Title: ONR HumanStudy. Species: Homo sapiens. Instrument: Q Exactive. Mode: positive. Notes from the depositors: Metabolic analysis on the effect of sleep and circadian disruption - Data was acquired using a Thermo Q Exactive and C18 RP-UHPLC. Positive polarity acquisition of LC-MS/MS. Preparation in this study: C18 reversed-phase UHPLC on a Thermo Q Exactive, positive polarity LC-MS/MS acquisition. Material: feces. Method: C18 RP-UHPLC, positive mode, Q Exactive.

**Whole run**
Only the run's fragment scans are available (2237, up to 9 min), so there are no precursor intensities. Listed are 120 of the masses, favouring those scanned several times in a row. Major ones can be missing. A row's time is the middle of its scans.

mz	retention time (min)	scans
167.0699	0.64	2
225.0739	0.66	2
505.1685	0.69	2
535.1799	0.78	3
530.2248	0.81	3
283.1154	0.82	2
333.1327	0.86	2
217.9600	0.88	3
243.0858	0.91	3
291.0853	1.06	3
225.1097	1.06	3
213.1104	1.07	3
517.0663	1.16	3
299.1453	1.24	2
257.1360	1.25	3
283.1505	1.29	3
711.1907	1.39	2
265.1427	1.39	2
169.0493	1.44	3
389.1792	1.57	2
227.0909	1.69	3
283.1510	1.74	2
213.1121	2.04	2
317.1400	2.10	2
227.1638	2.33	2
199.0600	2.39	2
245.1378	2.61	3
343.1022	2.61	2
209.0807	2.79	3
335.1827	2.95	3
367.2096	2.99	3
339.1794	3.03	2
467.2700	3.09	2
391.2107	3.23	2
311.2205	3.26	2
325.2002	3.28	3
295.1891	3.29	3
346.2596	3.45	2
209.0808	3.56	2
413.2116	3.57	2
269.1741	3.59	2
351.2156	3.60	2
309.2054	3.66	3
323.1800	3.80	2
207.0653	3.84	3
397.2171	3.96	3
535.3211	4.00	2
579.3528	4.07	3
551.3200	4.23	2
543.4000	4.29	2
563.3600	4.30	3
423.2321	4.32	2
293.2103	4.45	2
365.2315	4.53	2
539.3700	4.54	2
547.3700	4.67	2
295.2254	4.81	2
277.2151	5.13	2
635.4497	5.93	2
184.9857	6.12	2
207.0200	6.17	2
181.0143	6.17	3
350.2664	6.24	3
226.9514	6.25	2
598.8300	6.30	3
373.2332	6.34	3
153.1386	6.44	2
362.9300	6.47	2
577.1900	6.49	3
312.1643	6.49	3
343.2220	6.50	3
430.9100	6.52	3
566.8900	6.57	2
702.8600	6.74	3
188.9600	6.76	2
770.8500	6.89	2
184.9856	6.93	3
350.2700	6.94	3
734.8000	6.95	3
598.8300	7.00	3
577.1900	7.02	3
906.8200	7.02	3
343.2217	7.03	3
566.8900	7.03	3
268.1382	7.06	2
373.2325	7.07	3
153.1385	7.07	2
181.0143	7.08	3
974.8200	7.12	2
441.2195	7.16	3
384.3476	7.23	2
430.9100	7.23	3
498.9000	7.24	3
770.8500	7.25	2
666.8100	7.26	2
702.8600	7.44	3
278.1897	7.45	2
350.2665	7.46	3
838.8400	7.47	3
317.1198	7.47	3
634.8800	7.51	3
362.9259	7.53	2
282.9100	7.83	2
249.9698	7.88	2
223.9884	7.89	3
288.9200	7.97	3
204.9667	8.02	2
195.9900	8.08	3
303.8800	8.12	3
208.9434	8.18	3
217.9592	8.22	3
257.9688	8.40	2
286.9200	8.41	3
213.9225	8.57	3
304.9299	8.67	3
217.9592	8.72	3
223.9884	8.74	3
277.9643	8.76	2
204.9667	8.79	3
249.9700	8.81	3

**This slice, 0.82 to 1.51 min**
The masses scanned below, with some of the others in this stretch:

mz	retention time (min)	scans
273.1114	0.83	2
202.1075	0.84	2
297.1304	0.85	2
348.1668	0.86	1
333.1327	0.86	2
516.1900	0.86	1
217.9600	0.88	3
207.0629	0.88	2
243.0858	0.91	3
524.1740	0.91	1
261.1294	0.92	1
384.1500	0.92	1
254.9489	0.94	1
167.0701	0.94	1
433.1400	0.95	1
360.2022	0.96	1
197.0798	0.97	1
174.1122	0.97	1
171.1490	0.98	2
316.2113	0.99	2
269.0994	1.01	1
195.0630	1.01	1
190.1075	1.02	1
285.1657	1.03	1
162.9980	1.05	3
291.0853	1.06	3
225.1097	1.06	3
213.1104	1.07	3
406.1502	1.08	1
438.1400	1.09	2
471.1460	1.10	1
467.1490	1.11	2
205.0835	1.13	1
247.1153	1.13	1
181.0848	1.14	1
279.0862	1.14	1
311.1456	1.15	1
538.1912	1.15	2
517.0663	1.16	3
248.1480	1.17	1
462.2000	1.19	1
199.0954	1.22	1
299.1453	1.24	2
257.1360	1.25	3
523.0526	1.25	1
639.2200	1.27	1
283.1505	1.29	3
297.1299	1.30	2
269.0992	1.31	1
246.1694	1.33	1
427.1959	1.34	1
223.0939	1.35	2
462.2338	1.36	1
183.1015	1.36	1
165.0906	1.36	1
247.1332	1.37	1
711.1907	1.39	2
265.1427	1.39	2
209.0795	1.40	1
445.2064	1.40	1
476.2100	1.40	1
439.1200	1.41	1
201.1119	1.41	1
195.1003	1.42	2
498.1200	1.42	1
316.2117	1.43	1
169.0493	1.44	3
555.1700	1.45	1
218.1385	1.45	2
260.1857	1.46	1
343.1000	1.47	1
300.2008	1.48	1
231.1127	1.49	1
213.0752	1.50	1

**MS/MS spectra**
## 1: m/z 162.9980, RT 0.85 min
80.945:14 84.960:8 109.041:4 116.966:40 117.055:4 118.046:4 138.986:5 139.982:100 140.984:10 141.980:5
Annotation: Reads as inorganic or metal-containing ion. Estimated probability 0.80.

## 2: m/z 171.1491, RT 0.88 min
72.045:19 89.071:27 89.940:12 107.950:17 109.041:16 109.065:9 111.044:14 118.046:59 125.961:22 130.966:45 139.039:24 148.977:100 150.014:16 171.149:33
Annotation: Ion formula probably C9H19N2O+. This scan alone may not settle the call. Some main peaks are unassigned, so the spectrum may be mixed.

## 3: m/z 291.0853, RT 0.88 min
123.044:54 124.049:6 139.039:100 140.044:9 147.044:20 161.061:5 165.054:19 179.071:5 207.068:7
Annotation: Putatively epicatechin (C15H14O6, [M+H]+): Oc1cc(O)c2c(c1)OC(c1ccc(O)c(O)c1)C(O)C2 The spectrum does not separate it from 3`,4,4`,5,7-Pentahydroxyflavan (Oc1cc(O)c2c(c1)OC(c1ccc(O)c(O)c1)CC2O). Belongs to Phenylpropanoids and polyketides / Flavonoids.
Peak assignments: 123.044: C7H7O2+ | 139.039: C7H7O3+ | 147.044: C9H7O2+ | 161.061: C10H9O2+ | 165.054: C9H9O3+ | 179.071: C10H11O3+

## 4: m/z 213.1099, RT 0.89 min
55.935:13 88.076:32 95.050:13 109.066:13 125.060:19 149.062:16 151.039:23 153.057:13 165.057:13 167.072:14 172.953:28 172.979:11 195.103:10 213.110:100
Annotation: Ion formula probably C11H17O4+. This scan alone may not settle the call.

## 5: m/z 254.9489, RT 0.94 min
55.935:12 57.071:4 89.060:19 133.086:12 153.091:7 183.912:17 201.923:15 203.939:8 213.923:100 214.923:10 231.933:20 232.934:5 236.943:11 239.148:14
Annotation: Reads as inorganic or metal-containing ion. Estimated probability 0.80.

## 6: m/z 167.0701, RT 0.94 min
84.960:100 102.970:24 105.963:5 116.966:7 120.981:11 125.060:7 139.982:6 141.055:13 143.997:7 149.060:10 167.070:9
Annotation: Likely formula C9H10O3 ([M+H]+, ion C9H11O3+). Some main peaks are unassigned, so the spectrum may be mixed.

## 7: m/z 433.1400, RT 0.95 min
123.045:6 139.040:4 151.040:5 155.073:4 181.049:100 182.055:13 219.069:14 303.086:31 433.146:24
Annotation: Ranked ion formulas (unconfirmed): C15H26N2NaO11+, score 0.11.

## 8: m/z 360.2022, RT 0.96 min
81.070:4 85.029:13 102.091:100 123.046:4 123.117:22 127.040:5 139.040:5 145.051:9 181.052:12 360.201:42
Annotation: Likely formula C17H29NO7 ([M+H]+, ion C17H30NO7+). This scan alone may not settle the call. Estimated probability 0.85.
Peak assignments: 81.070: C6H9+ | 85.029: C4H5O2+ | 102.091: C5H12NO+ | 123.117: C9H15+ | 127.040: C6H7O3+ | 139.040: C7H7O3+ | 360.201: precursor
Structure candidates for C17H29NO7 [M+H]+, most likely first: CC1(C)CC(OC(=O)CC(CC(=O)O)C(=O)O)CC(C)(C)N1CCO (in silico) 11% | other 89%

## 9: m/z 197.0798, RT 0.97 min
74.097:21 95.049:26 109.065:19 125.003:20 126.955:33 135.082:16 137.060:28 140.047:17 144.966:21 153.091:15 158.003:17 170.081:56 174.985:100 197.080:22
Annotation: Ion formula probably C10H13O4+. Some main peaks are unassigned, so the spectrum may be mixed.

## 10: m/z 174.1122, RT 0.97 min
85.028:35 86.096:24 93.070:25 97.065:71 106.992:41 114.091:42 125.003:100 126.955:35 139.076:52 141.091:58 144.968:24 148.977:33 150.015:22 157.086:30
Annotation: Likely formula C8H15NO3 ([M+H]+, ion C8H16NO3+).

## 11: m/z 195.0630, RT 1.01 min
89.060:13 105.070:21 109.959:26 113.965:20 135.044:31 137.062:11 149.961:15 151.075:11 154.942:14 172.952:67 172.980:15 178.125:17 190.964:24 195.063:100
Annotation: Ion formula probably C10H11O4+. This scan alone may not settle the call.

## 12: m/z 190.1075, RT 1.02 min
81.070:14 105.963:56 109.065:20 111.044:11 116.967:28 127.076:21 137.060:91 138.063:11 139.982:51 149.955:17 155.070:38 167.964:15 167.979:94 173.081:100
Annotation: Likely formula C8H12O4 ([M+NH4]+, ion C8H16NO4+). This scan alone may not settle the call. Estimated probability 0.83.
Peak assignments: 81.070: C6H9+ | 109.065: C7H9O+ | 111.044: C6H7O2+ | 127.076: C7H11O2+ (loss of CH5NO2) | 137.060: C8H9O2+ (loss of 2 H2O + NH3) | 155.070: C8H11O3+ (loss of H2O + NH3) | 173.081: C8H13O4+ (loss of NH3)

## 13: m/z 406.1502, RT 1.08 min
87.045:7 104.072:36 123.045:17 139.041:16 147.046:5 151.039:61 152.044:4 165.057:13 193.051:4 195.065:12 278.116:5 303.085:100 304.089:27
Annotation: Likely formula C20H23NO8 ([M+H]+, ion C20H24NO8+). Estimated probability 0.94. Class: Flavonoids.
Peak assignments: 87.045: C4H7O2+ | 104.072: C4H10NO2+ | 123.045: C7H7O2+ | 151.039: C8H7O3+ | 193.051: C10H9O4+ | 195.065: C10H11O4+ | 278.116: C18H16NO2+ | 303.085: C16H15O6+
Structure candidates for C20H23NO8 [M+H]+, most likely first: O=C(O)CCCNCc1c(O)cc(O)c2c1OC(c1ccc(O)c(O)c1)C(O)C2 (in silico) 20% | other 80%

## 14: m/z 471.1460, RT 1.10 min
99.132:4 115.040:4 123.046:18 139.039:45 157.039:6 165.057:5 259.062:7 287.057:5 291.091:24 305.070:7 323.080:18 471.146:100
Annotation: Unassigned.

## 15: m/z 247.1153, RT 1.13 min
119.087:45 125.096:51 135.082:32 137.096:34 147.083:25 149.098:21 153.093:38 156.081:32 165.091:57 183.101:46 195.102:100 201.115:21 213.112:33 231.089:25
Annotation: Ion formula probably C11H19O6+. This ion alone may not settle the call.

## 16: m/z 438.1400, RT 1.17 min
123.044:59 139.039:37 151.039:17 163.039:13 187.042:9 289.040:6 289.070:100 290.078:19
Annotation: Likely formula C20H20O10 ([M+NH4]+, ion C20H24NO10+). Estimated probability 0.98. Class: Flavonoids.
Peak assignments: 123.044: C7H7O2+ | 139.039: C7H7O3+ | 151.039: C8H7O3+ | 163.039: C9H7O3+ | 289.070: C15H13O6+

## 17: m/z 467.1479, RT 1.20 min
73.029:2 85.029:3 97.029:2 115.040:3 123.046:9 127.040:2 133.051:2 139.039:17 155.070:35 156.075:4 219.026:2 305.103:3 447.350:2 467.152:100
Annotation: Likely formula C20H28O11 ([M+Na]+, ion C20H28NaO11+). This ion alone may not settle the call. Estimated probability 0.70.
Peak assignments: 73.029: C3H5O2+ | 85.029: C4H5O2+ | 97.029: C5H5O2+ | 115.040: C5H7O3+ | 127.040: C6H7O3+ | 133.051: C5H9O4+ | 139.039: C7H7O3+ | 155.070: C8H11O3+ | 219.026: C9H8NaO5+ | 305.103: C16H17O6+ | 467.152: precursor

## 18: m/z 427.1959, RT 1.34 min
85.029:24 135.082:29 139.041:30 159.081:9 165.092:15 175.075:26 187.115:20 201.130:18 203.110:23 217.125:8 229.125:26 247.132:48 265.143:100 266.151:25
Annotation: Likely formula C21H30O9 ([M+H]+, ion C21H31O9+). Estimated probability 0.90.
Peak assignments: 85.029: C4H5O2+ | 159.081: C11H11O+ | 165.092: C10H13O2+ | 175.075: C11H11O2+ | 247.132: C15H19O3+ | 265.143: C15H21O4+

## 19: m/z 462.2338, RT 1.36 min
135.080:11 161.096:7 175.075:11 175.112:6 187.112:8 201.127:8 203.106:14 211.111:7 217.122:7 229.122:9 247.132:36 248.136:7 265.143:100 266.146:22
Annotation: Likely formula C21H32O10 ([M+NH4]+, ion C21H36NO10+). Estimated probability 0.99. Class: Prenol lipids.
Peak assignments: 135.080: C9H11O+ | 161.096: C11H13O+ | 175.075: C11H11O2+ | 175.112: C12H15O+ | 187.112: C13H15O+ | 201.127: C14H17O+ | 203.106: C13H15O2+ | 211.111: C15H15O+ | 217.122: C14H17O2+ | 229.122: C15H17O2+ | 247.132: C15H19O3+ | 265.143: C15H21O4+
Structure candidates for C21H32O10 [M+NH4]+, most likely first: dihydrophaseic acid 4-O-glucoside, CC(C=CC1(O)C2(C)COC1(C)CC(OC1OC(CO)C(O)C(O)C1O)C2)=CC(=O)O 28% | CC1C2(OC3OC(CO)C(O)C(O)C3O)CC34CC(=O)OC3(CC(O)C4C)C1(C)CO2 5% | other 67%

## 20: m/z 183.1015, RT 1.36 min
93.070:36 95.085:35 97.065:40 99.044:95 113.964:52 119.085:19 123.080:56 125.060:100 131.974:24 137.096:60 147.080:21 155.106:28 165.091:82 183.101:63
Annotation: Ion formula C10H15O3+; adduct and structure open. May be an in-source fragment. Estimated probability 1.00.
Peak assignments: 93.070: C7H9+ (loss of C3H6O3) | 95.085: C7H11+ (loss of C3H4O3) | 97.065: C6H9O+ (loss of C4H6O2) | 99.044: C5H7O2+ (loss of C5H8O) | 119.085: C9H11+ (loss of CH2O2 + H2O) | 125.060: C7H9O2+ (loss of C3H6O) | 137.096: C9H13O+ (loss of CH2O2) | 147.080: C10H11O+ (loss of 2 H2O) | 155.106: C9H15O2+ (loss of CO) | 165.091: C10H13O2+ (loss of H2O) | 183.101: precursor

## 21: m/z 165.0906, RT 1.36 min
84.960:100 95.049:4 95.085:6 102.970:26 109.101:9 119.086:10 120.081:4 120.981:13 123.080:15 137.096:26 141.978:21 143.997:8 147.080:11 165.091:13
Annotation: Ion formula C10H13O2+; adduct and structure open. May be an in-source fragment. Some main peaks are unassigned, so the spectrum may be mixed.

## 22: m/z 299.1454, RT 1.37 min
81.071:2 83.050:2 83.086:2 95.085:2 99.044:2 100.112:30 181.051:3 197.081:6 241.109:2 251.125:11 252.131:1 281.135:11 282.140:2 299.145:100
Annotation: Ion formula probably C13H24NaO6+. This scan alone may not settle the call.

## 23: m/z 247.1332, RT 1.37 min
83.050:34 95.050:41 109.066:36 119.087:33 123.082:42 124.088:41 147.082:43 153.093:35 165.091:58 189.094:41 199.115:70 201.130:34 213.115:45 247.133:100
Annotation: Ion formula C15H19O3+; adduct and structure open. This scan alone may not settle the call. Estimated probability 0.98.
Peak assignments: 83.050: C5H7O+ | 95.050: C6H7O+ | 109.066: C7H9O+ | 119.087: C9H11+ | 165.091: C10H13O2+ (loss of C5H6O) | 247.133: precursor

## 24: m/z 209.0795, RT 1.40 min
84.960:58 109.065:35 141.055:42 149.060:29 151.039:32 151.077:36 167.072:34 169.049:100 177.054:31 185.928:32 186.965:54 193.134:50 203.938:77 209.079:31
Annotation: Ion formula probably C11H13O4+. This scan alone may not settle the call.

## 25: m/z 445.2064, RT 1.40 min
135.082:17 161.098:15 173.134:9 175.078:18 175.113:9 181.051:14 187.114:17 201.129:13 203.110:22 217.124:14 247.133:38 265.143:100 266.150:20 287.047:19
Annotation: Elutes with scan 19, and together they fit one molecule, C21H32O10, as [M+NH4]+ there and [M+H]+ here. That would make the ion C21H33O10+.
Peak assignments: 135.082: C9H11O+ | 161.098: C11H13O+ | 173.134: C13H17+ | 175.113: C12H15O+ | 181.051: C9H9O4+ | 217.124: C14H17O2+ | 247.133: C15H19O3+ | 265.143: C15H21O4+
Structure candidates for C21H32O10 [M+H]+, most likely first: dihydrophaseic acid 4-O-glucoside, CC(C=CC1(O)C2(C)COC1(C)CC(OC1OC(CO)C(O)C(O)C1O)C2)=CC(=O)O 46% | CC1C2(OC3OC(CO)C(O)C(O)C3O)CC34CC(=O)OC3(CC(O)C4C)C1(C)CO2 5% | other 49%

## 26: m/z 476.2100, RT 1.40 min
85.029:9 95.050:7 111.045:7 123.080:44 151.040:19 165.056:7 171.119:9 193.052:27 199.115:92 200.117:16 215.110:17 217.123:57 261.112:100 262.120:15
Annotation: Small ions: 85.029 C4H5O2+. Ranked ion formulas (unconfirmed): C25H34NO6S+, score 0.30.

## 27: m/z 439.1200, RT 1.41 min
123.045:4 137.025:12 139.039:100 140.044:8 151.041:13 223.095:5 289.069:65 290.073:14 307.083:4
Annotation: Ranked ion formulas (unconfirmed): C16H27N2O8S2+, score 0.10.

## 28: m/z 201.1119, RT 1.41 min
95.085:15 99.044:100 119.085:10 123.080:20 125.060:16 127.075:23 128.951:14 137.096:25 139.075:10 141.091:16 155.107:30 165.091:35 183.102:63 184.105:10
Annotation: Ion formula C10H17O4+; adduct and structure open. Estimated probability 1.00.
Peak assignments: 95.085: C7H11+ | 99.044: C5H7O2+ | 119.085: C9H11+ | 125.060: C7H9O2+ (loss of C3H8O2) | 127.075: C7H11O2+ (loss of C3H6O2) | 137.096: C9H13O+ (loss of CH2O2 + H2O) | 139.075: C8H11O2+ (loss of C2H6O2) | 141.091: C8H13O2+ (loss of C2H4O2) | 155.107: C9H15O2+ (loss of CH2O2) | 165.091: C10H13O2+ (loss of 2 H2O) | 183.102: C10H15O3+ (loss of H2O)

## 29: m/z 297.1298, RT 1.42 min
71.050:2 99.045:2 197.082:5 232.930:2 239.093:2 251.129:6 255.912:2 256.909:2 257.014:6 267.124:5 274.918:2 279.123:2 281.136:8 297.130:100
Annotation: No annotation.

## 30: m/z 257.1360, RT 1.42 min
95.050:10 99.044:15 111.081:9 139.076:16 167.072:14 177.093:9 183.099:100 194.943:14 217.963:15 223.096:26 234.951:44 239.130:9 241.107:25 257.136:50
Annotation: Ion formula probably C11H22NaO5+. Estimated probability 0.59.
Peak assignments: 95.050: C6H7O+ | 99.044: C5H7O2+ | 111.081: C7H11O+ | 139.076: C8H11O2+ | 183.099: C8H16NaO3+ (loss of C3H6O2) | 241.107: C10H18NaO5+ (loss of CH4) | 257.136: precursor

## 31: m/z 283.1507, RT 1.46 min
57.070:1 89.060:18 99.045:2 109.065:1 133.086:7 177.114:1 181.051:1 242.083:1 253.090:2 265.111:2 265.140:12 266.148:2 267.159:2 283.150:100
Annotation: Ion formula probably C13H24NaO5+. Estimated probability 0.87.
Peak assignments: 57.070: C4H9+ | 89.060: C4H9O2+ | 99.045: C5H7O2+ | 109.065: C7H9O+ | 133.086: C6H13O3+ | 265.140: C13H22NaO4+ (loss of H2O) | 283.150: precursor

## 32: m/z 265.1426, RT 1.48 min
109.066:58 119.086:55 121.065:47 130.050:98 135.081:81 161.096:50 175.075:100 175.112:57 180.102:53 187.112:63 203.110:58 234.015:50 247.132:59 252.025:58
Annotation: Mass differences fit H2O to 247.132, C6H10O4 to 119.086. Small ions: 119.086 C9H11+, 109.066 C7H9O+.

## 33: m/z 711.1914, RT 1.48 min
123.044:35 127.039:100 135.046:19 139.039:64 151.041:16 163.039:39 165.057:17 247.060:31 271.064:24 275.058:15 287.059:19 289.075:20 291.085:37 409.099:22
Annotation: Likely formula C35H34O16 ([M+H]+, ion C35H35O16+). Estimated probability 0.95. Class: Flavonoids.
Peak assignments: 123.044: C7H7O2+ | 127.039: C6H7O3+ | 139.039: C7H7O3+ | 163.039: C9H7O3+ | 247.060: C13H11O5+ | 271.064: C8H15O10+ | 287.059: C8H15O11+ | 289.075: C8H17O11+ | 291.085: C15H15O6+ | 409.099: C15H21O13+
Structure candidates for C35H34O16 [M+H]+, most likely first: Oc1cc(O)c2c(c1)OC(c1ccc(O)c(O)c1)C(OC1OCC(O)C(O)C1O)C2c1c(O)cc(O)c2c1OC(c1ccc(O)c(O)c1)C(O)C2 (in silico) 16% | Oc1cc(O)c2c(c1)OC(c1ccc(O)c(O)c1)C(O)C2c1c(OC2OCC(O)C(O)C2O)cc(O)c2c1OC(c1ccc(O)c(O)c1)C(O)C2 6% | other 78%

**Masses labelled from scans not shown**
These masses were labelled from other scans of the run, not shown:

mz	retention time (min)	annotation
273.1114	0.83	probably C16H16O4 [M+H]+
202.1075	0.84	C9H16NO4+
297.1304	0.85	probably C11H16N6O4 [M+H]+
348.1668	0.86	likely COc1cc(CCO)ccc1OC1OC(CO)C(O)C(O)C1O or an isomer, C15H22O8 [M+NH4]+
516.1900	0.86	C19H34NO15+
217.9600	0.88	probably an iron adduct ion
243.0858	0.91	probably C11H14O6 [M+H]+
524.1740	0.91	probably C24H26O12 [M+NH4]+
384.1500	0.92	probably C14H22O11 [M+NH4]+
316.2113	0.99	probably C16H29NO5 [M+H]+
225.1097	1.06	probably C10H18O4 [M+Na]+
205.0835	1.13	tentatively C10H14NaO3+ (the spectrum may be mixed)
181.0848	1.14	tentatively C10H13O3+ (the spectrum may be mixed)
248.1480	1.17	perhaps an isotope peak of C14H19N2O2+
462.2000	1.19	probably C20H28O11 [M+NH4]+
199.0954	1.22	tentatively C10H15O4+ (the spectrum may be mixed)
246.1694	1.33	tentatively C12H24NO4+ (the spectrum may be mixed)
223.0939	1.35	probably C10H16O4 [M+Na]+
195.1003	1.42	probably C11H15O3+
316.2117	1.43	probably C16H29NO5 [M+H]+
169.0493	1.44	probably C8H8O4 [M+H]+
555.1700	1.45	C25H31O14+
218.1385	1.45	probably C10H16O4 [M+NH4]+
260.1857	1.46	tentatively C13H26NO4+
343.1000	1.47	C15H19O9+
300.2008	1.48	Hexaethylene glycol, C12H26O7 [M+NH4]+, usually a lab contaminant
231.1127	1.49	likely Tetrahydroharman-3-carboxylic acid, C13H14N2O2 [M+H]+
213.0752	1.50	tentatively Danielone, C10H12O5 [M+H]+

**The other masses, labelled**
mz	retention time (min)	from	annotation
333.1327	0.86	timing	probably [2M+H]+ of the molecule that gives 167.0701 (C9H10O3)
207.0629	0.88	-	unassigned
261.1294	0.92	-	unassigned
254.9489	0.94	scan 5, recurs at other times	probably an inorganic or metal-containing ion (perhaps background, or a peak's tail)
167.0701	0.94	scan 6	probably C9H10O3 [M+H]+ (the spectrum may be mixed)
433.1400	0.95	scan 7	unassigned
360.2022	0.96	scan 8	probably C17H29NO7 [M+H]+
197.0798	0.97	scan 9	tentatively C10H13O4+ (the spectrum may be mixed)
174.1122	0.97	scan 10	probably C8H15NO3 [M+H]+
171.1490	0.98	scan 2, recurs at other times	tentatively C9H19N2O+ (the spectrum may be mixed) (perhaps background, or a peak's tail)
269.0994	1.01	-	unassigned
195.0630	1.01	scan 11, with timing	tentatively C10H11O4+, though it may just be [M+Na]+ of the molecule that gives 190.1075 (C8H12O4)
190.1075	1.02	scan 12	probably C8H12O4 [M+NH4]+
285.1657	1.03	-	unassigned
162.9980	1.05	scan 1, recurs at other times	probably an inorganic or metal-containing ion (perhaps background, or a peak's tail)
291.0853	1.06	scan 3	putatively epicatechin or an isomer, C15H14O6 [M+H]+
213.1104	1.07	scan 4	tentatively C11H17O4+
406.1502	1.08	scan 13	probably C20H23NO8 [M+H]+
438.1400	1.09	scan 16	probably C20H20O10 [M+NH4]+
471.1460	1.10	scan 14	unassigned
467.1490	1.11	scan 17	probably C20H28O11 [M+Na]+
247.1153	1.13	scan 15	tentatively C11H19O6+
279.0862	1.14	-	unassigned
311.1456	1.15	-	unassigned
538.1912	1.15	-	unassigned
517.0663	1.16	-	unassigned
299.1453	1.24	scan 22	tentatively C13H24NaO6+
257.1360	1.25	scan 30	tentatively C11H22NaO5+
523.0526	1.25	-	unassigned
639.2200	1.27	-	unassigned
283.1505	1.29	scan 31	tentatively C13H24NaO5+
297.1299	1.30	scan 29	unassigned
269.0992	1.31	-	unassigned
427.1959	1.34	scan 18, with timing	probably [M+H-H2O]+ of the molecule that gives 445.2064 (C21H32O10)
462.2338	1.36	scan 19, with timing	probably [M+NH4]+ of the molecule that gives 445.2064 (C21H32O10)
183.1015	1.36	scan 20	C10H15O3+
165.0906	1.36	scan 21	probably C10H13O2+ (the spectrum may be mixed)
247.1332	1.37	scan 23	probably C15H19O3+
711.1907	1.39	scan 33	probably C35H34O16 [M+H]+
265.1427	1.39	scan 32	unassigned
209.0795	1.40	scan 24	tentatively C11H13O4+
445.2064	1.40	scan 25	probably C21H32O10 [M+H]+
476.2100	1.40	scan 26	unassigned
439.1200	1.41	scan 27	unassigned
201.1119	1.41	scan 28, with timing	probably [M+H]+ of the molecule that gives 218.1385 (C10H16O4)
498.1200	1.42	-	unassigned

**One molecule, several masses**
- At 0.94 min, 2 masses probably come from one molecule, C9H10O3: 167.0701 [M+H]+ and 333.1327 [2M+H]+.
- At 1.40 min, 3 masses probably come from one molecule, C21H32O10: 445.2064 [M+H]+, 462.2338 [M+NH4]+ and 427.1959 [M+H-H2O]+.
- At 1.45 min, 2 masses probably come from one molecule, C10H16O4: 218.1385 [M+NH4]+ and 201.1119 [M+H]+.